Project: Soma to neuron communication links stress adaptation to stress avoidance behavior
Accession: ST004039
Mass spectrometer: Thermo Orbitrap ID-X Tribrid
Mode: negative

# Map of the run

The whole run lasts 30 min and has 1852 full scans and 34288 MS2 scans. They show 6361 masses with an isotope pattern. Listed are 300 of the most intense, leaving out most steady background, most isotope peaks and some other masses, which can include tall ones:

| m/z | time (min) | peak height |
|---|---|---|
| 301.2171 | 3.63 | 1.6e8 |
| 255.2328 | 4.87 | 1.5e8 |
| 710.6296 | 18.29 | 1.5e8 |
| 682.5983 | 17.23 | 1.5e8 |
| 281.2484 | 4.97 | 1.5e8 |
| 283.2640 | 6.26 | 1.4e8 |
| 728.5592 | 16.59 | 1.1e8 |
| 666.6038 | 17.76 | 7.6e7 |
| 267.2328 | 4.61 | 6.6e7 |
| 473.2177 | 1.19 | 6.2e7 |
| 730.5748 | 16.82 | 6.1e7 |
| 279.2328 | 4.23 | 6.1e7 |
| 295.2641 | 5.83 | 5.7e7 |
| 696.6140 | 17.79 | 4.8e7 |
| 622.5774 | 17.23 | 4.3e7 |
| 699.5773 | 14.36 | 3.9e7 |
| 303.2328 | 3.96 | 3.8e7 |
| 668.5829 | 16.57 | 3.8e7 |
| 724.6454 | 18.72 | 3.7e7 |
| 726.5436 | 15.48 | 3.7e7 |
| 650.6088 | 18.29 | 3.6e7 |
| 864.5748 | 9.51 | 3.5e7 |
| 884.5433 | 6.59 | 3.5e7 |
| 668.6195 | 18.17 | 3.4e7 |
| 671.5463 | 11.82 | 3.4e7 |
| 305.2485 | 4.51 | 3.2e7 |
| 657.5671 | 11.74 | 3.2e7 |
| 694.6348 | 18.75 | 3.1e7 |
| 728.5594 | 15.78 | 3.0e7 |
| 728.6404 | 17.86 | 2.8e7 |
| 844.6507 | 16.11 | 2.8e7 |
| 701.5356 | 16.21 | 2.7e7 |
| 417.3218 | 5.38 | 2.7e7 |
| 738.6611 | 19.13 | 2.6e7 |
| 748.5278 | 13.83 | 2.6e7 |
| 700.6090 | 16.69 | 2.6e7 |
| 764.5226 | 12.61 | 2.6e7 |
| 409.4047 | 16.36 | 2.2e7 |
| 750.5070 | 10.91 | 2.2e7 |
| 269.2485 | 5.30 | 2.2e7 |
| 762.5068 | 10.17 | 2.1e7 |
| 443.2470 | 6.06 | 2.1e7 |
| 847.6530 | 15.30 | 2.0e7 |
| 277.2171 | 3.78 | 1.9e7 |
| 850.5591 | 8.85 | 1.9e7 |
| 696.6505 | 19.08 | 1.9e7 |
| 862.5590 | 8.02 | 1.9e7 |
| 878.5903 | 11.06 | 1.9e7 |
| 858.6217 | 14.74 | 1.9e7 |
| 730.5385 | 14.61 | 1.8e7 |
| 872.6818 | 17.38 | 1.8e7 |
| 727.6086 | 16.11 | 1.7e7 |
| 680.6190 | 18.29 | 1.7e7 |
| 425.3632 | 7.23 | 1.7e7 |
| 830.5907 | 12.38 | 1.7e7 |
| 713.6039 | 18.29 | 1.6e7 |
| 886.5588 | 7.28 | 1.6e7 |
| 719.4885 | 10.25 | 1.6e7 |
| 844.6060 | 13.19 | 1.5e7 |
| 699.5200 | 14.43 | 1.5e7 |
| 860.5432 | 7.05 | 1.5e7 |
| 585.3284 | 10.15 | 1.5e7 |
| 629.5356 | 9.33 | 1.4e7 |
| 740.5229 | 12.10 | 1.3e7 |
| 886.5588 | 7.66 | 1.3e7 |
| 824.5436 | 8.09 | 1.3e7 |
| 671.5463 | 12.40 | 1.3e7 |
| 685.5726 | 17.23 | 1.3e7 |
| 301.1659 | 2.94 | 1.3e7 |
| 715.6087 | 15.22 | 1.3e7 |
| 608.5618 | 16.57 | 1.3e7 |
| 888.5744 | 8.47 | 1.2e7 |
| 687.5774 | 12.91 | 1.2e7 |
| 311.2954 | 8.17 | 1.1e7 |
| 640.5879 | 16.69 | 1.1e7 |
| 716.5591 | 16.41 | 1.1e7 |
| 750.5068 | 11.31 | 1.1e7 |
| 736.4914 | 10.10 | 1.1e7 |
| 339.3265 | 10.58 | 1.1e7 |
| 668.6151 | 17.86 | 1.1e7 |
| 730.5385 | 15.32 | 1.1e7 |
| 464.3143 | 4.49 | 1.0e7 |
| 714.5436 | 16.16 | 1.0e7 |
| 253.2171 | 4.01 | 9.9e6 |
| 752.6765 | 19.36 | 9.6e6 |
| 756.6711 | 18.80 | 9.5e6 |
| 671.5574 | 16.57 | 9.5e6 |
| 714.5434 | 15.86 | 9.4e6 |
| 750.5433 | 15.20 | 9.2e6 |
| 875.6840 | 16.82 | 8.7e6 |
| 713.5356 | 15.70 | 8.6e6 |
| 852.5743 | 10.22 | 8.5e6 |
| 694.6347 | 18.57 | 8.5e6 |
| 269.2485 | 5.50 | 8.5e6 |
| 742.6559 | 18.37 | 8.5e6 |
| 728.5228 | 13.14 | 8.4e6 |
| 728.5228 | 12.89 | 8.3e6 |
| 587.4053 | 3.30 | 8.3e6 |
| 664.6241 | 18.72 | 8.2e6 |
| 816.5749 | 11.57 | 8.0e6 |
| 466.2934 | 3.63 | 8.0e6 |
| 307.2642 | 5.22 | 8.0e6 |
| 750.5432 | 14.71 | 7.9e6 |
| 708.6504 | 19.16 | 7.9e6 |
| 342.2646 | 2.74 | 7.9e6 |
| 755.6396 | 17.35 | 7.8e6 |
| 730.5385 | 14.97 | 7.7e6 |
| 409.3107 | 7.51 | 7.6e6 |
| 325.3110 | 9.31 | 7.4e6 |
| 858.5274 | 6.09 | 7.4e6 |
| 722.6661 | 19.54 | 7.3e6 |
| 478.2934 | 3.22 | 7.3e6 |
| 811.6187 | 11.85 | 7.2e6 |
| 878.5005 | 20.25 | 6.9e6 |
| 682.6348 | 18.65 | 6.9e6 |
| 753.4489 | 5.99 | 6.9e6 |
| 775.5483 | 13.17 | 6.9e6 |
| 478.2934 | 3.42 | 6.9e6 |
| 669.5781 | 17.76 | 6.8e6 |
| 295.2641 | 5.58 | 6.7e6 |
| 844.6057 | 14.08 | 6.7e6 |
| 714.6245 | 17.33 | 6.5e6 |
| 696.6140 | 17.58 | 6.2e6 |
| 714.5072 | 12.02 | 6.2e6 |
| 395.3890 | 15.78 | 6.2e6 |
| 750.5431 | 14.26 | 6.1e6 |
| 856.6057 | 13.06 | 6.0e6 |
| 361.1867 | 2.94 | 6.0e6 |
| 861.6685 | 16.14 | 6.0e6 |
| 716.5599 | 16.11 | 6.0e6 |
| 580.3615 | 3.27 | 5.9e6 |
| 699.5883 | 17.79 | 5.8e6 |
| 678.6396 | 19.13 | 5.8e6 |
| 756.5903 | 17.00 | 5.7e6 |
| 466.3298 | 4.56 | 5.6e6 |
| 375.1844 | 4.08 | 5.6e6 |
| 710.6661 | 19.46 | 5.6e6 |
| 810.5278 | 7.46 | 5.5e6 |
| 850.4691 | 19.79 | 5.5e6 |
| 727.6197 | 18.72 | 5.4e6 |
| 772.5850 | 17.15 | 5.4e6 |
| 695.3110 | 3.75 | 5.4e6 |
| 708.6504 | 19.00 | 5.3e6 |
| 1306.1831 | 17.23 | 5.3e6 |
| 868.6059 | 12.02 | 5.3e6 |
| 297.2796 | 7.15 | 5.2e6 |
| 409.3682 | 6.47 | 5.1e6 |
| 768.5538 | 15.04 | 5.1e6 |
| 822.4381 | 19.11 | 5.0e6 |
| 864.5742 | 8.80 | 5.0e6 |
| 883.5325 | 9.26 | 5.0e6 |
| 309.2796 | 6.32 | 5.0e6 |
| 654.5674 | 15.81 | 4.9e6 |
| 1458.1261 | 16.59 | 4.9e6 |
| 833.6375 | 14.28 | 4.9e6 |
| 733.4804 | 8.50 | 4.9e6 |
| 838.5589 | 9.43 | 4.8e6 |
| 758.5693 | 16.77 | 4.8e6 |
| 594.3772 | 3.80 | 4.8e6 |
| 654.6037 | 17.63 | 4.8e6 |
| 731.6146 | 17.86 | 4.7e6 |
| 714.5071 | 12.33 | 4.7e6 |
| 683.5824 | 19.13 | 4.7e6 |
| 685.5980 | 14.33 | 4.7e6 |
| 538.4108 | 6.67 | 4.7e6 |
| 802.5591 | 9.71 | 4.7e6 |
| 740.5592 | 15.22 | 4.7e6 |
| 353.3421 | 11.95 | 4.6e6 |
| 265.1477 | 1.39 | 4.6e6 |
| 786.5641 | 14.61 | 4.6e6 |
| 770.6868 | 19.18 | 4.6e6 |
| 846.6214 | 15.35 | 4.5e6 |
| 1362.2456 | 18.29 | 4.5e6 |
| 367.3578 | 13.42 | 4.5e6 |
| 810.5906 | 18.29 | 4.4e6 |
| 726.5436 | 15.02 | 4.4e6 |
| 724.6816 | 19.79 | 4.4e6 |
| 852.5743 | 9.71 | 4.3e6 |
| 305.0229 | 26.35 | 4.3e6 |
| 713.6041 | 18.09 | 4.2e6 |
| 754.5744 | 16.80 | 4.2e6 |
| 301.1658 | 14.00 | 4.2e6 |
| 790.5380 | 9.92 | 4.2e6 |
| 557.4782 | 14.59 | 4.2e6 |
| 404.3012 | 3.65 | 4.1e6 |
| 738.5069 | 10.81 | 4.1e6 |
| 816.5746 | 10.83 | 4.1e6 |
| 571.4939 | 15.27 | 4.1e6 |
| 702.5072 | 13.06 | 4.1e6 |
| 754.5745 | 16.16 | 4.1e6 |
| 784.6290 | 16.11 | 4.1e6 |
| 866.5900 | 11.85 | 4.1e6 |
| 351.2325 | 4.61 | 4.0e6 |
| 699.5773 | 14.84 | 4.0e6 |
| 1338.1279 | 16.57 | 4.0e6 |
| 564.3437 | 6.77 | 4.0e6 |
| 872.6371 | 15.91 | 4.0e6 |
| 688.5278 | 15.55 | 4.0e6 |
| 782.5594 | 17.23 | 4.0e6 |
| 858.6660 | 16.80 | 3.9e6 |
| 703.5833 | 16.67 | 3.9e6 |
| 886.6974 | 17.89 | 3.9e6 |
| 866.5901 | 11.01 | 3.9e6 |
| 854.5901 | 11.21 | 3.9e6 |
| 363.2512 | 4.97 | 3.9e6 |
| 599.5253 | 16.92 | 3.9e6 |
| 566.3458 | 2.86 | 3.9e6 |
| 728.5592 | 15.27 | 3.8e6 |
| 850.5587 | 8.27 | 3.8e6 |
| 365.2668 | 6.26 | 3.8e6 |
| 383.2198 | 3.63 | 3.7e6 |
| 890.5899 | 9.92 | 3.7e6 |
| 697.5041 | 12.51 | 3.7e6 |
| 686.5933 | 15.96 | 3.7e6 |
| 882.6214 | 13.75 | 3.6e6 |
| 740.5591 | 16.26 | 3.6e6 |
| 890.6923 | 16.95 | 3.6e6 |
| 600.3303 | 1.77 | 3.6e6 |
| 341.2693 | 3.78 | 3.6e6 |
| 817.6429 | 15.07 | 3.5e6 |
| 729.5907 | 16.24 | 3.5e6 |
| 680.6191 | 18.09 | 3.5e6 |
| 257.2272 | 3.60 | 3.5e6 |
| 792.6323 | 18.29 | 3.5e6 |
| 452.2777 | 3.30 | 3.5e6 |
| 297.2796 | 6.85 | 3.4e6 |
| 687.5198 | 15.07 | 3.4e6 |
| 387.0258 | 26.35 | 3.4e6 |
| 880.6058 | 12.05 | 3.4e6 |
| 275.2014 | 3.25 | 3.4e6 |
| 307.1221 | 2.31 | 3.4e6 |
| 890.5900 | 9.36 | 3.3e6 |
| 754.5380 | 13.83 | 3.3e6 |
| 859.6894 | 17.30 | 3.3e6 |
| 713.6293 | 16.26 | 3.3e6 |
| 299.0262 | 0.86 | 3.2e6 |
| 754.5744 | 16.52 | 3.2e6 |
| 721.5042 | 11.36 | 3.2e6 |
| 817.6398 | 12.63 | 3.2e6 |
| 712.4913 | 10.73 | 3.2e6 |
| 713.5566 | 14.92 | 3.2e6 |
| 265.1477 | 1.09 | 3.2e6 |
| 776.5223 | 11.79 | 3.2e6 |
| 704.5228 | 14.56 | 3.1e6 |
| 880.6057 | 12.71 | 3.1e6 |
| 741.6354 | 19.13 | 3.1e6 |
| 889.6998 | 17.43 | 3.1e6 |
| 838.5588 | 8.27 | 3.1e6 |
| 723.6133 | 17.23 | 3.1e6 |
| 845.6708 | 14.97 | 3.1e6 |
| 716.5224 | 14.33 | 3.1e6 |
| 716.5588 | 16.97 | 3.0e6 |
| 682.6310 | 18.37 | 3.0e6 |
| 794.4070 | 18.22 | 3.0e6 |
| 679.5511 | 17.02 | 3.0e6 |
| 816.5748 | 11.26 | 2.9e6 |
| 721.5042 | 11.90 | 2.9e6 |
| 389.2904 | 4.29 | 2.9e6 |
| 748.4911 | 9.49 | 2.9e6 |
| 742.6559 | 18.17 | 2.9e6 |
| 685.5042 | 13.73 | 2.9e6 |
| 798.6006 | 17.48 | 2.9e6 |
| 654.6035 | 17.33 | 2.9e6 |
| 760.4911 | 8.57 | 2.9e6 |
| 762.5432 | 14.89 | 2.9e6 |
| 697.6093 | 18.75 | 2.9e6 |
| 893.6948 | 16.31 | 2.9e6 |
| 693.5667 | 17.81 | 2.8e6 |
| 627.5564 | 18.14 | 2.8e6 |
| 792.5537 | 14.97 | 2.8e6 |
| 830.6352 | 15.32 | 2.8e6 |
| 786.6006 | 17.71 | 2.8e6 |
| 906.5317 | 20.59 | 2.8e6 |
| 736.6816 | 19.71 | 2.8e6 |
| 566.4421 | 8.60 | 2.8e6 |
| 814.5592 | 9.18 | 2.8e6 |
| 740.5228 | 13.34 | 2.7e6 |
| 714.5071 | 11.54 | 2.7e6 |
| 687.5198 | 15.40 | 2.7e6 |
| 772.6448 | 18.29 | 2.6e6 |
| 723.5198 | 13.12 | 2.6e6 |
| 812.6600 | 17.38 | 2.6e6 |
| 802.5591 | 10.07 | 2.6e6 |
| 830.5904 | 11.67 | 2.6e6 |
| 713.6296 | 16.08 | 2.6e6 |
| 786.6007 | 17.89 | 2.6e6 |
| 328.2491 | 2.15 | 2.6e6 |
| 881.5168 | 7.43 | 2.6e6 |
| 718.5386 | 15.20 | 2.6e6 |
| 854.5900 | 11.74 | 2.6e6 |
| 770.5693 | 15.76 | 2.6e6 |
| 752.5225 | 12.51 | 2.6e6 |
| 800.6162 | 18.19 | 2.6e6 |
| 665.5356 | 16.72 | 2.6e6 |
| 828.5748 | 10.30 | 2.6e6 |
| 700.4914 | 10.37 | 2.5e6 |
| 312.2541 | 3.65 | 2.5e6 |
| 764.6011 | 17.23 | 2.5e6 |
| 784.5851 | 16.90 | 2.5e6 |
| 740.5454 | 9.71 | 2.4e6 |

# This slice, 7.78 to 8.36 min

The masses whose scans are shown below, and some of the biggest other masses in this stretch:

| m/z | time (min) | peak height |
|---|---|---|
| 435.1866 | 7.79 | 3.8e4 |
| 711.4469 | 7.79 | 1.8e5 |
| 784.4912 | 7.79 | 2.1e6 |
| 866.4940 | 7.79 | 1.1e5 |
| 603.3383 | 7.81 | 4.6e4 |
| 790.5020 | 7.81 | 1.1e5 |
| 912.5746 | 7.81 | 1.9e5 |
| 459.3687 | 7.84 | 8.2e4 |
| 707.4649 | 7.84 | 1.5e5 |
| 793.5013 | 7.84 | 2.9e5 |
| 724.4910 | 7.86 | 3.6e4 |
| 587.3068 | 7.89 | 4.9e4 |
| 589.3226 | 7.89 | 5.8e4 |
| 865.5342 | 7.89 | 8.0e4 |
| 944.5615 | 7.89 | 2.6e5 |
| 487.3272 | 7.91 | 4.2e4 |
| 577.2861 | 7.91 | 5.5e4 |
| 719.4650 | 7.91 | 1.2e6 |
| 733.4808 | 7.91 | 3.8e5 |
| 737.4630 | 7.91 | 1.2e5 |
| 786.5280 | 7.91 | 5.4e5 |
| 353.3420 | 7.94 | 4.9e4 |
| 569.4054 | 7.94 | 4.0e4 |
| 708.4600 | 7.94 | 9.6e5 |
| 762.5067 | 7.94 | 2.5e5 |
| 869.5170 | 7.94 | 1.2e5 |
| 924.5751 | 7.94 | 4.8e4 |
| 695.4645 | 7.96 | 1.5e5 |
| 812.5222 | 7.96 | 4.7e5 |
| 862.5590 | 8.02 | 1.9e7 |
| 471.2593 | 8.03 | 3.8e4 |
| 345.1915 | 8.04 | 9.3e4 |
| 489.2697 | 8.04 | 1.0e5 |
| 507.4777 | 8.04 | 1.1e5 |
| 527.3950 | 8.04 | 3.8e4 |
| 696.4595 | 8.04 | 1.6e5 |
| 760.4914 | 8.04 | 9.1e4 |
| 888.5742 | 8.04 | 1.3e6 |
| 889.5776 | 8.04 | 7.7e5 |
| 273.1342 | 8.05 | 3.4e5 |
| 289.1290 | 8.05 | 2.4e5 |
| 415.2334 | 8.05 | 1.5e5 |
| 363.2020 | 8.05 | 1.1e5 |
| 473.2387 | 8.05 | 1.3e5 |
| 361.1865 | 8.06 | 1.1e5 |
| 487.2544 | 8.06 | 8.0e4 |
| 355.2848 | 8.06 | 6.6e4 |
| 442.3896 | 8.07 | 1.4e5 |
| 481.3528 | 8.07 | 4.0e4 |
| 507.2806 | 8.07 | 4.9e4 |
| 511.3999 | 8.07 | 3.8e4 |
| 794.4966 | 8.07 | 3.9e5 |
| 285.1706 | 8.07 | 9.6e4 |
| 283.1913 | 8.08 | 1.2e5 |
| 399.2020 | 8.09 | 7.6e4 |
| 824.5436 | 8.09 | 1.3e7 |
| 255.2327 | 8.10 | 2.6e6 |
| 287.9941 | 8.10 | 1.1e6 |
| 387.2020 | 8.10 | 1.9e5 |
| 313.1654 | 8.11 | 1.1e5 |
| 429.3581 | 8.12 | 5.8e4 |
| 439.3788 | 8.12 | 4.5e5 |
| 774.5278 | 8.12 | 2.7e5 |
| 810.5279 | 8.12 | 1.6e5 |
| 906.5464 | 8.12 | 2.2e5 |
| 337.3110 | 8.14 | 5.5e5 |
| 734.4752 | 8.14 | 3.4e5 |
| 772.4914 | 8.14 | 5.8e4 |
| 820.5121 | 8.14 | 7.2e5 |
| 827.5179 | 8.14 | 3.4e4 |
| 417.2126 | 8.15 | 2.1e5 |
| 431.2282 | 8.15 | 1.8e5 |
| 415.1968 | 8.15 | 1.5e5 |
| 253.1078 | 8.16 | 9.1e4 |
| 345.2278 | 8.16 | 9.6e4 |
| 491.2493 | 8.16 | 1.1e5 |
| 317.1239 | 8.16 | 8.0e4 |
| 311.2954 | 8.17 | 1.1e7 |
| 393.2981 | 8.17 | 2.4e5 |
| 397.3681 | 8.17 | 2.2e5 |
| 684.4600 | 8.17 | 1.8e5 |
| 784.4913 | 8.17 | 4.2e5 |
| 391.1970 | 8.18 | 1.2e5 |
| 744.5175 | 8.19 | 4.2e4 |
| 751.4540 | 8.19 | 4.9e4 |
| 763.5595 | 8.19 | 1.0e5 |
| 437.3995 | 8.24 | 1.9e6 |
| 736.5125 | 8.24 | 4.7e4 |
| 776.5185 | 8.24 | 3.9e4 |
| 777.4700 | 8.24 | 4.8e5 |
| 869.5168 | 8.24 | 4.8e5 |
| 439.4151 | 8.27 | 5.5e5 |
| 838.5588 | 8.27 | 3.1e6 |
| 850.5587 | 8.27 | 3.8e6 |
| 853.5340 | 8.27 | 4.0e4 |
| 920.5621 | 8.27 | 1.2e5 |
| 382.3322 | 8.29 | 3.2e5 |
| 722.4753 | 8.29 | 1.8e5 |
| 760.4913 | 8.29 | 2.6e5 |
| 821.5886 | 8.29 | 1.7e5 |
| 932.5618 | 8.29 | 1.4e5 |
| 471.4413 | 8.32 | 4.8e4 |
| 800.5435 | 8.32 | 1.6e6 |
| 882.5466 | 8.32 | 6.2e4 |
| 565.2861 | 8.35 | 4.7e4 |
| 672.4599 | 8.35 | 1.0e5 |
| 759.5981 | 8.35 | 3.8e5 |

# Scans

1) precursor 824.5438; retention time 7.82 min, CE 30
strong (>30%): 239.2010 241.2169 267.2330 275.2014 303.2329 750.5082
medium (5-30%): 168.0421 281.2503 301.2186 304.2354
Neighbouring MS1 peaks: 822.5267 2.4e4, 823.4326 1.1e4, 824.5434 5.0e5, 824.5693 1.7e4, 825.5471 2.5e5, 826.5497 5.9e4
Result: [M+CH3COO]- of PC 35:5, C43H76NO8P (rule-based lipid annotation).
Fragment ions: 168.0421: C4H11NO4P- | 239.2010: C15H27O2- | 241.2169: C15H29O2- | 267.2330: C17H31O2- | 275.2014: C18H27O2- | 303.2329: C20H31O2- | 750.5082: C42H73NO8P- (C3H6O2 lost)

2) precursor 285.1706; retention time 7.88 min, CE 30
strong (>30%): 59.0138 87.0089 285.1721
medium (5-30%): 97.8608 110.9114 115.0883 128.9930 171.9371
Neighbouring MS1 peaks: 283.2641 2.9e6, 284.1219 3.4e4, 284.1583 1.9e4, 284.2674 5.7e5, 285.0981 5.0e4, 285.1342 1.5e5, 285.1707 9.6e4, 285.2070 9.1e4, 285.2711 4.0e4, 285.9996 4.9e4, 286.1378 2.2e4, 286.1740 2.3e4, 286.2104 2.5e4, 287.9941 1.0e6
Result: Composition C15H25O5-; not identified further. This scan alone may not settle the call. Confidence 0.91. The spectrum may be mixed.
Fragment ions: 59.0138: C2H3O2- | 87.0089: C3H3O3- | 285.1721: precursor

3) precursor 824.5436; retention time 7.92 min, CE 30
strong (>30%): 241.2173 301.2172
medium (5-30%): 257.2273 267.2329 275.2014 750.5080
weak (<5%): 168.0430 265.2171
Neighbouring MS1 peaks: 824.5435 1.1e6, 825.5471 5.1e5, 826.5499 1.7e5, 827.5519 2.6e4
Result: Lipid: PC 15:0_20:5 (C43H76NO8P, [M+CH3COO]-).
Fragment ions: 168.0430: C4H11NO4P- | 241.2173: C15H29O2- | 257.2273: C19H29- | 265.2171: C17H29O2- | 267.2329: C17H31O2- | 275.2014: C18H27O2- | 301.2172: C20H29O2- | 750.5080: C42H73NO8P- (C3H6O2 lost)

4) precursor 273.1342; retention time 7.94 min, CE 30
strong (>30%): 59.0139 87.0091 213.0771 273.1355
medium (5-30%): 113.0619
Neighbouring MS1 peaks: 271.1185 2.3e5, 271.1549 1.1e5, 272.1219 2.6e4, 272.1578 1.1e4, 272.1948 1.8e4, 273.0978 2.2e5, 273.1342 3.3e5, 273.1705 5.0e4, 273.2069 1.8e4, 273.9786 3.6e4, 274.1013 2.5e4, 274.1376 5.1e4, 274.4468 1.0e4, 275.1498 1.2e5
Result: Composition C13H21O6-; not identified further. Confidence 1.00.
Fragment ions: 59.0139: C2H3O2- | 87.0091: C3H3O3- | 213.0771: C10H13O5- (C3H8O lost) | 273.1355: precursor

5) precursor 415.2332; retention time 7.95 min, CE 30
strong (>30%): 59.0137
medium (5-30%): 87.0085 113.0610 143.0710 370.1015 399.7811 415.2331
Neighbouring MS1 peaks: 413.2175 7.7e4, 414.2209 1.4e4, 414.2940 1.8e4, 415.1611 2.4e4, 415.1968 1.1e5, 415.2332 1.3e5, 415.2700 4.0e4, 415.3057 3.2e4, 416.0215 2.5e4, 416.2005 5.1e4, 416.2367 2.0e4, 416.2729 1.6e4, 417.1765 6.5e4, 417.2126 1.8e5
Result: Composition C21H35O8-; not identified further. Confidence 0.98.
Fragment ions: 59.0137: C2H3O2- | 87.0085: C3H3O3- | 113.0610: C6H9O2- | 143.0710: C7H11O3- | 415.2331: precursor

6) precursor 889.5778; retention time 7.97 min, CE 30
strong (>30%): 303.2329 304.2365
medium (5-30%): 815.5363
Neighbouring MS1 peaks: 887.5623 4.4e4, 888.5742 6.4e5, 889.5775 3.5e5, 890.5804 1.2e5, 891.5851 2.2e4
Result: Ion formula probably C50H83NO10P-. What was isolated is the M+1 isotope of that ion. Confidence 0.68.

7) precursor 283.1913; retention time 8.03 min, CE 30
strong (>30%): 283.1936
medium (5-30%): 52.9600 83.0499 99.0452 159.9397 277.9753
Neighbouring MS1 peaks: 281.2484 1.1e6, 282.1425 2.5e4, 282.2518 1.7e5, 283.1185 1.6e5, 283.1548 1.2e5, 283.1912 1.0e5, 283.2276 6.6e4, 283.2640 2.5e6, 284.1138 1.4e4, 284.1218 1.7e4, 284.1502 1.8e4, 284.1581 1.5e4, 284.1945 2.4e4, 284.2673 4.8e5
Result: Ion formula probably C16H27O4-. The spectrum may be mixed.

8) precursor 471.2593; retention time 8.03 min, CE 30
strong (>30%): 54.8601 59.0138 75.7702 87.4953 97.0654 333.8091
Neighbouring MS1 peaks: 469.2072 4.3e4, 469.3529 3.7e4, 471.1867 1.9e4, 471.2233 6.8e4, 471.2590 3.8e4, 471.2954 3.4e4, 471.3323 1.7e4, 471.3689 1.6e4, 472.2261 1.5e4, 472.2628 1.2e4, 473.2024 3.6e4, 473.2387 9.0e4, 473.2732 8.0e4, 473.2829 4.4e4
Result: Ion formula probably C24H39O9-. Some main peaks are unassigned, so the spectrum may be mixed. The spectrum may be mixed.

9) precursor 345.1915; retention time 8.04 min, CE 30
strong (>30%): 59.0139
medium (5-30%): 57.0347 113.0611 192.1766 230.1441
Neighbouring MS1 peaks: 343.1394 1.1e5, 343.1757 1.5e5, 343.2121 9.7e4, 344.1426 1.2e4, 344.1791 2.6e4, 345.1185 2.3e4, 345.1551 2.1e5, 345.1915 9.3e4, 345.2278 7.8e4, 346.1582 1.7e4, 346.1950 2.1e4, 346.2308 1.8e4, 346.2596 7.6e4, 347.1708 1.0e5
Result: Ion formula probably C17H29O7-. Confidence 0.64. The spectrum may be mixed.
Fragment ions: 57.0347: C3H5O- | 59.0139: C2H3O2- | 113.0611: C6H9O2-

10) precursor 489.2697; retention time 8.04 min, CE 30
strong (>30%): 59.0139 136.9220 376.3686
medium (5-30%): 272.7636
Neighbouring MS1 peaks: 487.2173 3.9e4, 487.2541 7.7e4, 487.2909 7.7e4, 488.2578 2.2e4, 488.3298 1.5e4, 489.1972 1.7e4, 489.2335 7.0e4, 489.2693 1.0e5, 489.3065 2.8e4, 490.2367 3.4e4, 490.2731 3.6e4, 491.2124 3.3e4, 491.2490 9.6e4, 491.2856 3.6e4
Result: Ion formula probably C24H41O10-. This ion alone may not settle the call. Confidence 0.73. The spectrum may be mixed.
Fragment ions: 59.0139: C2H3O2-

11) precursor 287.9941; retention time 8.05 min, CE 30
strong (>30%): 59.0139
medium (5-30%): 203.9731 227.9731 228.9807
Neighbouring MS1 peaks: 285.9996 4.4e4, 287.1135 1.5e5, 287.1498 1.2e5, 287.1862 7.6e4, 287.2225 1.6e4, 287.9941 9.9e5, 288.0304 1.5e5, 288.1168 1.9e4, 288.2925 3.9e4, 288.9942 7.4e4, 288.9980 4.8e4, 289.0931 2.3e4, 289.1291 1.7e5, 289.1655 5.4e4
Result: Neutral losses: C2H4O2 to 227.9731. Ranked ion formulas (unconfirmed): C8H8N3O5P2- 0.65. Top candidate: [M-H]- of C8H9N3O5P2. If C8H8N3O5P2-: assigned product ions: 227.9731 C6H4N3O3P2-, 203.9731 C4H4N3O3P2-, 59.0139 C2H3O2-.

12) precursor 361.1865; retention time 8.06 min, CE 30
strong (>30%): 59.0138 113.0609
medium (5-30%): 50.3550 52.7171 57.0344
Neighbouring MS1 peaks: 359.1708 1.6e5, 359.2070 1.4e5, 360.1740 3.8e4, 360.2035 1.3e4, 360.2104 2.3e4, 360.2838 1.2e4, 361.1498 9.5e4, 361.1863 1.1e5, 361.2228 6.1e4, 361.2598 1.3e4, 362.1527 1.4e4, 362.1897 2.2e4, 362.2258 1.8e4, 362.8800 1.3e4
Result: Composition C17H29O8-; not identified further. Confidence 0.99. The spectrum may be mixed.
Fragment ions: 57.0344: C3H5O- | 59.0138: C2H3O2- | 113.0609: C6H9O2-

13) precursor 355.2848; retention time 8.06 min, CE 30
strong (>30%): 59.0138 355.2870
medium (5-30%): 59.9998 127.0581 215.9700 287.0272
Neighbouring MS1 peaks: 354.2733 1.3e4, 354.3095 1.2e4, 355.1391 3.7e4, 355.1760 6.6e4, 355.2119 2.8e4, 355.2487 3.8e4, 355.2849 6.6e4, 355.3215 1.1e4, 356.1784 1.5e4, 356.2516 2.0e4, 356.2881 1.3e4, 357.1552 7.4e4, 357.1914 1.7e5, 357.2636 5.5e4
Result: Composition C21H39O4-; not identified further. Confidence 0.96.
Fragment ions: 59.0138: C2H3O2- | 355.2870: precursor

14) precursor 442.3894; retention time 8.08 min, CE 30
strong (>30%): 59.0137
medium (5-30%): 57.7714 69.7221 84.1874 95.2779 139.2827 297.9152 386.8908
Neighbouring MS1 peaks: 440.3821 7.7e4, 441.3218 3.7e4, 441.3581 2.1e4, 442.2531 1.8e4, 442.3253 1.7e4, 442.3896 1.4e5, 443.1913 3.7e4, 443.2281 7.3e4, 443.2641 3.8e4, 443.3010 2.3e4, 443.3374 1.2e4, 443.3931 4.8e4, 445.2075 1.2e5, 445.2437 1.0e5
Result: Composition C26H52NO4-; not identified further. Confidence 0.90.
Fragment ions: 59.0137: C2H3O2-

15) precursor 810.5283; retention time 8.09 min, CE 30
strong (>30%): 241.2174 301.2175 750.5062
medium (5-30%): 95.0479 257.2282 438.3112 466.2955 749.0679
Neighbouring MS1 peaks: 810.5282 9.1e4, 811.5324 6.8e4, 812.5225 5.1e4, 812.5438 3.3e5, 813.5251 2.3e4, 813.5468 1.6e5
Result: [M+HCOO]- of PC 15:0_20:5, C43H76NO8P (rule-based lipid annotation).
Fragment ions: 241.2174: C15H29O2- | 257.2282: C19H29- | 301.2175: C20H29O2- | 750.5062: C42H73NO8P- (C2H4O2 lost)

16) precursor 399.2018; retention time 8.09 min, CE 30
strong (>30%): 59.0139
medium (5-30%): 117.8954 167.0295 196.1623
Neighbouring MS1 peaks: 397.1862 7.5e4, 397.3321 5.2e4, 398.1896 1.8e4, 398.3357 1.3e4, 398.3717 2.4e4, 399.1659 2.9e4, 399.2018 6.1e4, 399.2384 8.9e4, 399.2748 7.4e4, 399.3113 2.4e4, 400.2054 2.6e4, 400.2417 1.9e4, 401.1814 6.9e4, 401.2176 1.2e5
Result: Ion formula probably C20H31O8-. Confidence 0.86. The spectrum may be mixed.
Fragment ions: 59.0139: C2H3O2-

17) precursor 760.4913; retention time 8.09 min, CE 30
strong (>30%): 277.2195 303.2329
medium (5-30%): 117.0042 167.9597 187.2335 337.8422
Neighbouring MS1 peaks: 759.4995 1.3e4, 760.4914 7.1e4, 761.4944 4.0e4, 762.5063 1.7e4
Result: Probably PE 38:7, C43H72NO8P, as [M-H]-.

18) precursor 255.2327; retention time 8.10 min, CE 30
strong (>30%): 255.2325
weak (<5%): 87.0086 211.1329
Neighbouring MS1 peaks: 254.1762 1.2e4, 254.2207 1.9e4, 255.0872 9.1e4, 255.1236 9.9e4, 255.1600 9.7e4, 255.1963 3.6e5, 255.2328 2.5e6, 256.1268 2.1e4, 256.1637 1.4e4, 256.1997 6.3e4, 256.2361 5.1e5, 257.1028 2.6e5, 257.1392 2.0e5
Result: Ion formula probably C16H31O2-. This scan alone may not settle the call.

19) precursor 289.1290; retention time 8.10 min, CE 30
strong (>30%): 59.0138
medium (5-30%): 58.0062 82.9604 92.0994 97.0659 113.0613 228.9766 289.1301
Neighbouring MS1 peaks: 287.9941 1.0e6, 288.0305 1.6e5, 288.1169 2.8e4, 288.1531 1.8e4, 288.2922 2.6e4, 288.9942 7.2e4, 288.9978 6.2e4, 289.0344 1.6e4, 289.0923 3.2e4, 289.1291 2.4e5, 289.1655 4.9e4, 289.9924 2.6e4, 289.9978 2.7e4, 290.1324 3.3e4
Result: Ion formula probably C13H21O7-. Confidence 0.80. The spectrum may be mixed.
Fragment ions: 59.0138: C2H3O2- | 97.0659: C6H9O- | 113.0613: C6H9O2- | 289.1301: precursor

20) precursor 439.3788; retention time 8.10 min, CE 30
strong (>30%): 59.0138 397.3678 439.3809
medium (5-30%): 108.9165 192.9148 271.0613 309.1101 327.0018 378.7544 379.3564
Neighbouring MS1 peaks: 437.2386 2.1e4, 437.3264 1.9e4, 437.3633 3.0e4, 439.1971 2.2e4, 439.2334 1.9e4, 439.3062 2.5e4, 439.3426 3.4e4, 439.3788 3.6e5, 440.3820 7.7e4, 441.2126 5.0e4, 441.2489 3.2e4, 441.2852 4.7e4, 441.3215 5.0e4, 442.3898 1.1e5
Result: Composition C27H51O4-; not identified further. Confidence 1.00. Class: Fatty Acyls.
Fragment ions: 59.0138: C2H3O2- | 397.3678: C25H49O3- (C2H2O lost) | 439.3809: precursor

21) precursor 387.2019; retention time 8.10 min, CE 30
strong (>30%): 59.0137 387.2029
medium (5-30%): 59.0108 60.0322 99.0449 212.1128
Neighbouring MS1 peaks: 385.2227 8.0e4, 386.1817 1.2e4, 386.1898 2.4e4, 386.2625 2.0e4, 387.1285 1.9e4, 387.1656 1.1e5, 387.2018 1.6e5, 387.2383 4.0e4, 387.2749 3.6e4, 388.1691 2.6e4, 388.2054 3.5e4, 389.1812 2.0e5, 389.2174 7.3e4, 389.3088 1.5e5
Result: Ion formula probably C19H31O8-. Confidence 0.64. The spectrum may be mixed.
Fragment ions: 59.0137: C2H3O2- | 99.0449: C5H7O2- | 387.2029: precursor

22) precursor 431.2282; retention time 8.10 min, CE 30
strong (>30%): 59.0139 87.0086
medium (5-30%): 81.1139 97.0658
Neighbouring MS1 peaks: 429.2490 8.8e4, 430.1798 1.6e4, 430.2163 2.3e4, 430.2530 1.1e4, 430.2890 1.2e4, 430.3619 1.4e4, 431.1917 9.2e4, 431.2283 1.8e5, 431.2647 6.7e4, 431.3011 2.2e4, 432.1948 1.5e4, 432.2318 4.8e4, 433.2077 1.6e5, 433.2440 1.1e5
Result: Ion formula probably C21H35O9-. Confidence 0.62. The spectrum may be mixed.
Fragment ions: 59.0139: C2H3O2- | 87.0086: C3H3O3- | 97.0658: C6H9O-

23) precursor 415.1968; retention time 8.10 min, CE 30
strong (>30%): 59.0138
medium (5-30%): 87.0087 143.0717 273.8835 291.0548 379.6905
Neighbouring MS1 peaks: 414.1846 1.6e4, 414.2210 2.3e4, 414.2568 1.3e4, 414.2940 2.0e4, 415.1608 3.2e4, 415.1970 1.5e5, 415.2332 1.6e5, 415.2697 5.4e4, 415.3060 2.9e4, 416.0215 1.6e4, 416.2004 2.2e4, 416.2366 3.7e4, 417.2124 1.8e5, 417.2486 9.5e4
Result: Ion formula probably C20H31O9-. Confidence 0.71. The spectrum may be mixed.
Fragment ions: 59.0138: C2H3O2- | 87.0087: C3H3O3- | 143.0717: C7H11O3-

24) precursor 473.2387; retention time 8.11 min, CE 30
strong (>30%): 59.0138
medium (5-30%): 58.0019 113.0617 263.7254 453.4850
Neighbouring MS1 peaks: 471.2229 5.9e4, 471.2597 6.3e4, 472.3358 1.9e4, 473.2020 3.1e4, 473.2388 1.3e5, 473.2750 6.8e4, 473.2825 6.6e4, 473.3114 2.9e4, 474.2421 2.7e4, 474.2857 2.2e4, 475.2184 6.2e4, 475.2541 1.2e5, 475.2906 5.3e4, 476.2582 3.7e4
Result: Ion formula probably C23H37O10-. This scan alone may not settle the call. Confidence 0.73. The spectrum may be mixed.
Fragment ions: 59.0138: C2H3O2- | 113.0617: C6H9O2-

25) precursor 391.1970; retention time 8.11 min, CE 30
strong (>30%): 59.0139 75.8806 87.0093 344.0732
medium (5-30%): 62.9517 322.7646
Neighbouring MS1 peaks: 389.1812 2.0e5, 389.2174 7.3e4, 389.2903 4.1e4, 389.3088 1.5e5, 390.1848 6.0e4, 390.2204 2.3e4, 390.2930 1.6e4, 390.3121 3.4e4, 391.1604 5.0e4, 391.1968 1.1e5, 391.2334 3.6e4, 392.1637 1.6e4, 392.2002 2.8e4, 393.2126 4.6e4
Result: Ion formula probably C18H31O9-. This scan alone may not settle the call. Confidence 0.85.
Fragment ions: 59.0139: C2H3O2- | 87.0093: C3H3O3-

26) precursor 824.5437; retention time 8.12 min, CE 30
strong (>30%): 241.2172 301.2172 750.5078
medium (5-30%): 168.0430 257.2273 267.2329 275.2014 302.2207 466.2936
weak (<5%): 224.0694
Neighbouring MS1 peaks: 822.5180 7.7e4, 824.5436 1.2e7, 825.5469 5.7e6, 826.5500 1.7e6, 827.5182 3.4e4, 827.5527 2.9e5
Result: Lipid: PC 15:0_20:5 (C43H76NO8P, [M+CH3COO]-).
Fragment ions: 168.0430: C4H11NO4P- | 224.0694: C7H15NO5P- | 241.2172: C15H29O2- | 257.2273: C19H29- | 267.2329: C17H31O2- | 275.2014: C18H27O2- | 301.2172: C20H29O2- | 466.2936: C22H45NO7P- | 750.5078: C42H73NO8P- (C3H6O2 lost)

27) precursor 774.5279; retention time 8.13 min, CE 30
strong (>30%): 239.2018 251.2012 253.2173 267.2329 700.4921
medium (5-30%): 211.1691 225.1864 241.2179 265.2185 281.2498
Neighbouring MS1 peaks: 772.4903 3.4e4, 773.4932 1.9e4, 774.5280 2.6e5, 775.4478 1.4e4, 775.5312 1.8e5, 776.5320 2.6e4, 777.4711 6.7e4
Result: [M+CH3COO]- of PC 31:2, C39H74NO8P (rule-based lipid annotation). Sum composition; the individual chains are not resolved.
Fragment ions: 225.1864: C14H25O2- | 239.2018: C15H27O2- | 241.2179: C15H29O2- | 251.2012: C16H27O2- | 253.2173: C16H29O2- | 267.2329: C17H31O2- | 700.4921: C38H71NO8P- (C3H6O2 lost)

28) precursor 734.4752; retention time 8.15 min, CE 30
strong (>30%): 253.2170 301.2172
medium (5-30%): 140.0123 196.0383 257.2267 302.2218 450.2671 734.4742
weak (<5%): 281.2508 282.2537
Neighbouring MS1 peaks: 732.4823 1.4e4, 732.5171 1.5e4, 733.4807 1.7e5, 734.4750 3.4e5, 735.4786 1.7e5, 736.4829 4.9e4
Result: phosphatidylethanolamine; PE 16:1_20:5; C41H70NO8P; [M-H]-.
Fragment ions: 140.0123: C2H7NO4P- | 196.0383: C5H11NO5P- | 253.2170: C16H29O2- | 257.2267: C19H29- | 301.2172: C20H29O2- | 734.4742: precursor

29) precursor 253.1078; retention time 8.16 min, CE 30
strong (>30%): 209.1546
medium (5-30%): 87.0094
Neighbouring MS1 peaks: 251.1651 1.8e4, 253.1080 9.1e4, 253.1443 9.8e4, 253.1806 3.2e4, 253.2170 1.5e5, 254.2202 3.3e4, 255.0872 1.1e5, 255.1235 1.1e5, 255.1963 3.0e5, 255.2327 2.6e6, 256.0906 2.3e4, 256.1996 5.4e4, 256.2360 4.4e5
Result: Composition C13H17O5-; not identified further. This ion alone may not settle the call. The spectrum may be mixed.

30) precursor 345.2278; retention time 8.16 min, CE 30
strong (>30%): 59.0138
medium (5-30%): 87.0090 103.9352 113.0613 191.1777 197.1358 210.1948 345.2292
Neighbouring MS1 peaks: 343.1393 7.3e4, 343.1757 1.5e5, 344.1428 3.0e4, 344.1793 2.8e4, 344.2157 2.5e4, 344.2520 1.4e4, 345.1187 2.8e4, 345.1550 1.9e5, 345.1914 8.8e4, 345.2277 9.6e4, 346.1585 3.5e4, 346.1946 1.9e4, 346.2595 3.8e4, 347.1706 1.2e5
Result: Ion formula probably C18H33O6-. Confidence 0.85. The spectrum may be mixed.
Fragment ions: 59.0138: C2H3O2- | 87.0090: C3H3O3- | 113.0613: C6H9O2- | 345.2292: precursor

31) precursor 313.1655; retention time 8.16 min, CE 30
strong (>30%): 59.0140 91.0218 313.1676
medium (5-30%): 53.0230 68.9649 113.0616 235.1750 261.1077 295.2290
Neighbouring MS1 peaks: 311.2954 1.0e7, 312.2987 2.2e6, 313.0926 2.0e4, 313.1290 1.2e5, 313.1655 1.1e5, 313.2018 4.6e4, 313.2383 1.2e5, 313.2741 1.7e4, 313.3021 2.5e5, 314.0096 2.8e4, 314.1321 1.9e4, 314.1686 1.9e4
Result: Ion formula probably C16H25O6-. This scan alone may not settle the call. The spectrum may be mixed.

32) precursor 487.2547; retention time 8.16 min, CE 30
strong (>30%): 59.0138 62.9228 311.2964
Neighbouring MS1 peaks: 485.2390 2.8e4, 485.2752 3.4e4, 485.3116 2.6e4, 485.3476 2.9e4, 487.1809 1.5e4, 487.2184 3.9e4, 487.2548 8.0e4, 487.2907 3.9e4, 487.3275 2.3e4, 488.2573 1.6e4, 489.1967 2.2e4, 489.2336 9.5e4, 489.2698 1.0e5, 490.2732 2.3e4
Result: Ion formula probably C24H39O10-. This scan alone may not settle the call. Confidence 0.83. The spectrum may be mixed.
Fragment ions: 59.0138: C2H3O2-

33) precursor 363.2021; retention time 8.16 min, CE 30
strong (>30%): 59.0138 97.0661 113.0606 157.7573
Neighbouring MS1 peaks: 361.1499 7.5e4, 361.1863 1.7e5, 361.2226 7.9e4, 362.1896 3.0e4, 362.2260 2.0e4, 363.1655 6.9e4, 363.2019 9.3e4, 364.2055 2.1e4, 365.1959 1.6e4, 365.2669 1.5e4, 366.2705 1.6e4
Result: Ion formula probably C17H31O8-. Confidence 0.58.
Fragment ions: 59.0138: C2H3O2- | 97.0661: C6H9O- | 113.0606: C6H9O2-

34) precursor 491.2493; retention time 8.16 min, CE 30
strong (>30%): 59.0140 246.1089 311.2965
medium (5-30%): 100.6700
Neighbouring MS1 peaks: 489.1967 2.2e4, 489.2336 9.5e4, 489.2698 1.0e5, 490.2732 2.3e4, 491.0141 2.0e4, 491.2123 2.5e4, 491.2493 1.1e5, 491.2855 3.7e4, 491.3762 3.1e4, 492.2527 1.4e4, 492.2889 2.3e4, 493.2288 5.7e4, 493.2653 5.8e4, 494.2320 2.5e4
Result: Ion formula probably C23H39O11-. This scan alone may not settle the call. The spectrum may be mixed.

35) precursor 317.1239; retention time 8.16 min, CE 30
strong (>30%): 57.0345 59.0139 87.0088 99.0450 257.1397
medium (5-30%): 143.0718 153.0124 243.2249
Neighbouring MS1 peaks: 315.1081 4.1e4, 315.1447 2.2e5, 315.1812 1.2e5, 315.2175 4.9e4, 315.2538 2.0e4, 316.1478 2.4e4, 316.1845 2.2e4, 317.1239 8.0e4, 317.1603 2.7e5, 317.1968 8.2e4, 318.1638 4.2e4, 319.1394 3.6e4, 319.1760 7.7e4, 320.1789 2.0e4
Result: Ion formula probably C14H21O8-. Confidence 0.57. The spectrum may be mixed.
Fragment ions: 57.0345: C3H5O- | 59.0139: C2H3O2- | 87.0088: C3H3O3- | 99.0450: C5H7O2- | 143.0718: C7H11O3-

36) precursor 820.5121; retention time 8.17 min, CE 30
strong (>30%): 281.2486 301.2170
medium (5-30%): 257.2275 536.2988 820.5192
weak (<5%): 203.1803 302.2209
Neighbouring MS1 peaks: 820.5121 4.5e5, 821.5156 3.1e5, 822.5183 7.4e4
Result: Likely formula C45H76NO10P ([M-H]-, ion C45H75NO10P-). Confidence 0.73. Class: Glycerophospholipids.
Fragment ions: 203.1803: C15H23- | 257.2275: C19H29- | 281.2486: C18H33O2- | 301.2170: C20H29O2- | 536.2988: C25H47NO9P- | 820.5192: precursor

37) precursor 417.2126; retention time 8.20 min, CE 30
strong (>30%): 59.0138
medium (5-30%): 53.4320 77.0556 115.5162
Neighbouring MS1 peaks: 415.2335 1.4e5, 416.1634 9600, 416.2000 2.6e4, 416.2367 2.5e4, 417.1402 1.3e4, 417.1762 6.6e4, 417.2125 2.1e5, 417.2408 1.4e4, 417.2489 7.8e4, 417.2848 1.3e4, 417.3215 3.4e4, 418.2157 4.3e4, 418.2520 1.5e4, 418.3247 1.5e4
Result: Composition C20H33O9-; not identified further. This scan alone may not settle the call. Confidence 0.95. The spectrum may be mixed.
Fragment ions: 59.0138: C2H3O2-

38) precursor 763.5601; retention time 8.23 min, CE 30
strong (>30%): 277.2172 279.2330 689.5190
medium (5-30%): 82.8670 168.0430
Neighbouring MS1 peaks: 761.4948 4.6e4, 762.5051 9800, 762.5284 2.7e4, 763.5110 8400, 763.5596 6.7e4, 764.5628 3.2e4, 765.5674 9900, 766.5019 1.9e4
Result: Tentatively the lipid SM 33:1;O3 (C38H77N2O7P, [M+CH3COO]-). Confidence 0.65.
Fragment ions: 168.0430: C4H11NO4P- | 277.2172: C18H29O2- | 279.2330: C18H31O2-

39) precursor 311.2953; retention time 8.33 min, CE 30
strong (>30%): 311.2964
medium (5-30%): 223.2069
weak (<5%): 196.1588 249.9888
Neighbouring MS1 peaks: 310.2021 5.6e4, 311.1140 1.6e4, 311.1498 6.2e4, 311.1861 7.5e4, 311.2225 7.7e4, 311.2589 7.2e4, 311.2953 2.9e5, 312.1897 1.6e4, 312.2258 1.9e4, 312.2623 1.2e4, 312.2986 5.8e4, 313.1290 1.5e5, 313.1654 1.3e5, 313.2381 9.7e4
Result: Composition C20H39O2-; not identified further. The spectrum may be mixed.

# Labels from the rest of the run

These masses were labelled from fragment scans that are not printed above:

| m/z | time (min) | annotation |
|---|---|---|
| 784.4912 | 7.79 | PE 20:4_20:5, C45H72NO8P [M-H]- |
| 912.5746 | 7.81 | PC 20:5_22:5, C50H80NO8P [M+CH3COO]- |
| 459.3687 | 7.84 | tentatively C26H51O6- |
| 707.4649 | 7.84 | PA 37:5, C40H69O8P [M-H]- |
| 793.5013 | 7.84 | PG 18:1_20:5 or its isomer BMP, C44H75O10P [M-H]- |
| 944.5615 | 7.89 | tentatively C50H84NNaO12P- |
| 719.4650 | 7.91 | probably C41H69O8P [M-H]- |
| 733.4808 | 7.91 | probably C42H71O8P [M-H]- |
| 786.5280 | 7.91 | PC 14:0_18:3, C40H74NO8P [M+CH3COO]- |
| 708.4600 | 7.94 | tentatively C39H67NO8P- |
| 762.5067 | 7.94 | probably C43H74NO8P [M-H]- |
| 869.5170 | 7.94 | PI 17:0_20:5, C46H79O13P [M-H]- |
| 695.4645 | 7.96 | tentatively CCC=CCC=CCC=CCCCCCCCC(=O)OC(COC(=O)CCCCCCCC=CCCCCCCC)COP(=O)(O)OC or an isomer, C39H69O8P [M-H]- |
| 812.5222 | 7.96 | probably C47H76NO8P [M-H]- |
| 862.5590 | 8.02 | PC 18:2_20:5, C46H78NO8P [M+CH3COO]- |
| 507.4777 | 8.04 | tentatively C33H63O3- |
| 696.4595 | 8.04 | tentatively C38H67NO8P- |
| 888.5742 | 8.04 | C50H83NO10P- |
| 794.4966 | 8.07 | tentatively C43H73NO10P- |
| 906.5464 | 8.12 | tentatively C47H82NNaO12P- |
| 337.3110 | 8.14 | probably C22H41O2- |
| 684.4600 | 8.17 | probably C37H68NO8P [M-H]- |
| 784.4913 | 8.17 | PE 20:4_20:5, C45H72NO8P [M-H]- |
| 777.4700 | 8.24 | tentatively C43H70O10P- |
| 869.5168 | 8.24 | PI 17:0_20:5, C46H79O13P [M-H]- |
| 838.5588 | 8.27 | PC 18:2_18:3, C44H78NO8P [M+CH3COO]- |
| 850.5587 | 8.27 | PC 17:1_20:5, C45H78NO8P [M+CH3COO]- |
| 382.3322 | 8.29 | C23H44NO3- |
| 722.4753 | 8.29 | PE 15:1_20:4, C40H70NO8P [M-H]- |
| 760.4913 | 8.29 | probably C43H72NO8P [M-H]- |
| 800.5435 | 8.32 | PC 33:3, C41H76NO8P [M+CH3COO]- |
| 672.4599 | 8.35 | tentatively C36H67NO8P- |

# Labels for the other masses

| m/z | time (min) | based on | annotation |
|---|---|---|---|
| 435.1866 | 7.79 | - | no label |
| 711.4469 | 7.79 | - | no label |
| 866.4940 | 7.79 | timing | probably [M-H+CH3COONa]- of the molecule that gives 784.4912 (PE 20:4_20:5) |
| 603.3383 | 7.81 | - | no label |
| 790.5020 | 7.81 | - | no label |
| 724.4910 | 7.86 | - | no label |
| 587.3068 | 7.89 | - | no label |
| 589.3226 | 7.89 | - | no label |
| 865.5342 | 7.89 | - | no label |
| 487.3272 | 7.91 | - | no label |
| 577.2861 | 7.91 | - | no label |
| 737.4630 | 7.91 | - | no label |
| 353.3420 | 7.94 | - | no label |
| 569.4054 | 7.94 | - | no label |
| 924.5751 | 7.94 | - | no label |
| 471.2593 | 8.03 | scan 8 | tentatively C24H39O9- (the spectrum may be mixed) |
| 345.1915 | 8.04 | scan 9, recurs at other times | tentatively C17H29O7- (the spectrum may be mixed) (perhaps background, or a peak's tail) |
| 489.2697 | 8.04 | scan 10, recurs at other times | tentatively C24H41O10- (the spectrum may be mixed) (perhaps background, or a peak's tail) |
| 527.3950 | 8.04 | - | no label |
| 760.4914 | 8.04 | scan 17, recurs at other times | likely PE 38:7, C43H72NO8P [M-H]- (perhaps background, or a peak's tail) |
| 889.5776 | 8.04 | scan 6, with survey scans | probably an isotope peak of 888.5742 |
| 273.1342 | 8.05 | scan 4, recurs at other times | C13H21O6- (perhaps background, or a peak's tail) |
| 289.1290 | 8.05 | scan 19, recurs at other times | tentatively C13H21O7- (the spectrum may be mixed) (perhaps background, or a peak's tail) |
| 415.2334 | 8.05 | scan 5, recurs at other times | C21H35O8- (perhaps background, or a peak's tail) |
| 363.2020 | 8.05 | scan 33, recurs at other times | tentatively C17H31O8- (perhaps background, or a peak's tail) |
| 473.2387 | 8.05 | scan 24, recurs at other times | tentatively C23H37O10- (the spectrum may be mixed) (perhaps background, or a peak's tail) |
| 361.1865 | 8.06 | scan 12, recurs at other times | C17H29O8- (the spectrum may be mixed) (perhaps background, or a peak's tail) |
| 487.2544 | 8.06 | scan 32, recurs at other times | tentatively C24H39O10- (the spectrum may be mixed) (perhaps background, or a peak's tail) |
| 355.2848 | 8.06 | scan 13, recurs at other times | C21H39O4- (perhaps background, or a peak's tail) |
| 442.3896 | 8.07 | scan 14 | C26H52NO4- |
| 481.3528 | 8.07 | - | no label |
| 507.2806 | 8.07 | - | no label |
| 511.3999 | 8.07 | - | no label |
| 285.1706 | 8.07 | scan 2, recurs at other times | probably C15H25O5- (the spectrum may be mixed) (perhaps background, or a peak's tail) |
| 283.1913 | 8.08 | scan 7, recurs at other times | tentatively C16H27O4- (the spectrum may be mixed) (perhaps background, or a peak's tail) |
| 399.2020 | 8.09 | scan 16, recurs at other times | tentatively C20H31O8- (the spectrum may be mixed) (perhaps background, or a peak's tail) |
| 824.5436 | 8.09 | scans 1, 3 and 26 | PC 35:5, C43H76NO8P [M+CH3COO]- |
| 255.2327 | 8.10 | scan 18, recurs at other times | tentatively C16H31O2- (perhaps background, or a peak's tail) |
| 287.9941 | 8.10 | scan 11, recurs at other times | no label (perhaps background, or a peak's tail) |
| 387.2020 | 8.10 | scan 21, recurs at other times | tentatively C19H31O8- (the spectrum may be mixed) (perhaps background, or a peak's tail) |
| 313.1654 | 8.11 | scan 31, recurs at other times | tentatively C16H25O6- (the spectrum may be mixed) (perhaps background, or a peak's tail) |
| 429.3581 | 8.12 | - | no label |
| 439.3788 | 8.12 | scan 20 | C27H51O4- |
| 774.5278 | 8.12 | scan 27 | PC 31:2, C39H74NO8P [M+CH3COO]- |
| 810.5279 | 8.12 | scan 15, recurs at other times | PC 15:0_20:5, C43H76NO8P [M+HCOO]- (perhaps background, or a peak's tail) |
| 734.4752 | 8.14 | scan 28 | PE 16:1_20:5, C41H70NO8P [M-H]- |
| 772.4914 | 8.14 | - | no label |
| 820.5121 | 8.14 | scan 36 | probably C45H76NO10P [M-H]- |
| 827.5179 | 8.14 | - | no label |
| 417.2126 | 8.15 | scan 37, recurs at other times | probably C20H33O9- (the spectrum may be mixed) (perhaps background, or a peak's tail) |
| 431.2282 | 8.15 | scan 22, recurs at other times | tentatively C21H35O9- (the spectrum may be mixed) (perhaps background, or a peak's tail) |
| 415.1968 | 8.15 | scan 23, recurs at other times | tentatively C20H31O9- (the spectrum may be mixed) (perhaps background, or a peak's tail) |
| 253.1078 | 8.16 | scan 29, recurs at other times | probably C13H17O5- (the spectrum may be mixed) (perhaps background, or a peak's tail) |
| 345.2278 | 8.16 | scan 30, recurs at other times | tentatively C18H33O6- (the spectrum may be mixed) (perhaps background, or a peak's tail) |
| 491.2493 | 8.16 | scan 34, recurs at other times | tentatively C23H39O11- (the spectrum may be mixed) (perhaps background, or a peak's tail) |
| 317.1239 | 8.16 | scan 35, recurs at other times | tentatively C14H21O8- (the spectrum may be mixed) (perhaps background, or a peak's tail) |
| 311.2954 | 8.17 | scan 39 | probably C20H39O2- (the spectrum may be mixed) |
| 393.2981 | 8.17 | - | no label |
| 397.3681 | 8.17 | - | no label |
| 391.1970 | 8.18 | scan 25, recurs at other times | tentatively C18H31O9- (perhaps background, or a peak's tail) |
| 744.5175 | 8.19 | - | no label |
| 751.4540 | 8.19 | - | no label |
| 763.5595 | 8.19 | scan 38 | tentatively SM 33:1;O3, C38H77N2O7P [M+CH3COO]- |
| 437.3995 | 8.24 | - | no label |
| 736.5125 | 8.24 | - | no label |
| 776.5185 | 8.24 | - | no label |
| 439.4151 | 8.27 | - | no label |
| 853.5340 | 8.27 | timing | probably [M+NO3]- of the molecule that gives 850.5587 (PC 17:1_20:5) |
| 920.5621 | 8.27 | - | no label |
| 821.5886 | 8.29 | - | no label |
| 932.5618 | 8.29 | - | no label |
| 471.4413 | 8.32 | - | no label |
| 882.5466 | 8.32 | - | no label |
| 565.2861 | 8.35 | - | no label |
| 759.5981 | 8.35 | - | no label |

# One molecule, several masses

- At 7.79 min, 2 masses probably come from one molecule, PE 20:4_20:5 (C45H72NO8P): 784.4912 [M-H]- and 866.4940 [M-H+CH3COONa]-.
- At 8.27 min, 2 masses probably come from one molecule, PC 17:1_20:5 (C45H78NO8P): 850.5587 [M+CH3COO]- and 853.5340 [M+NO3]-.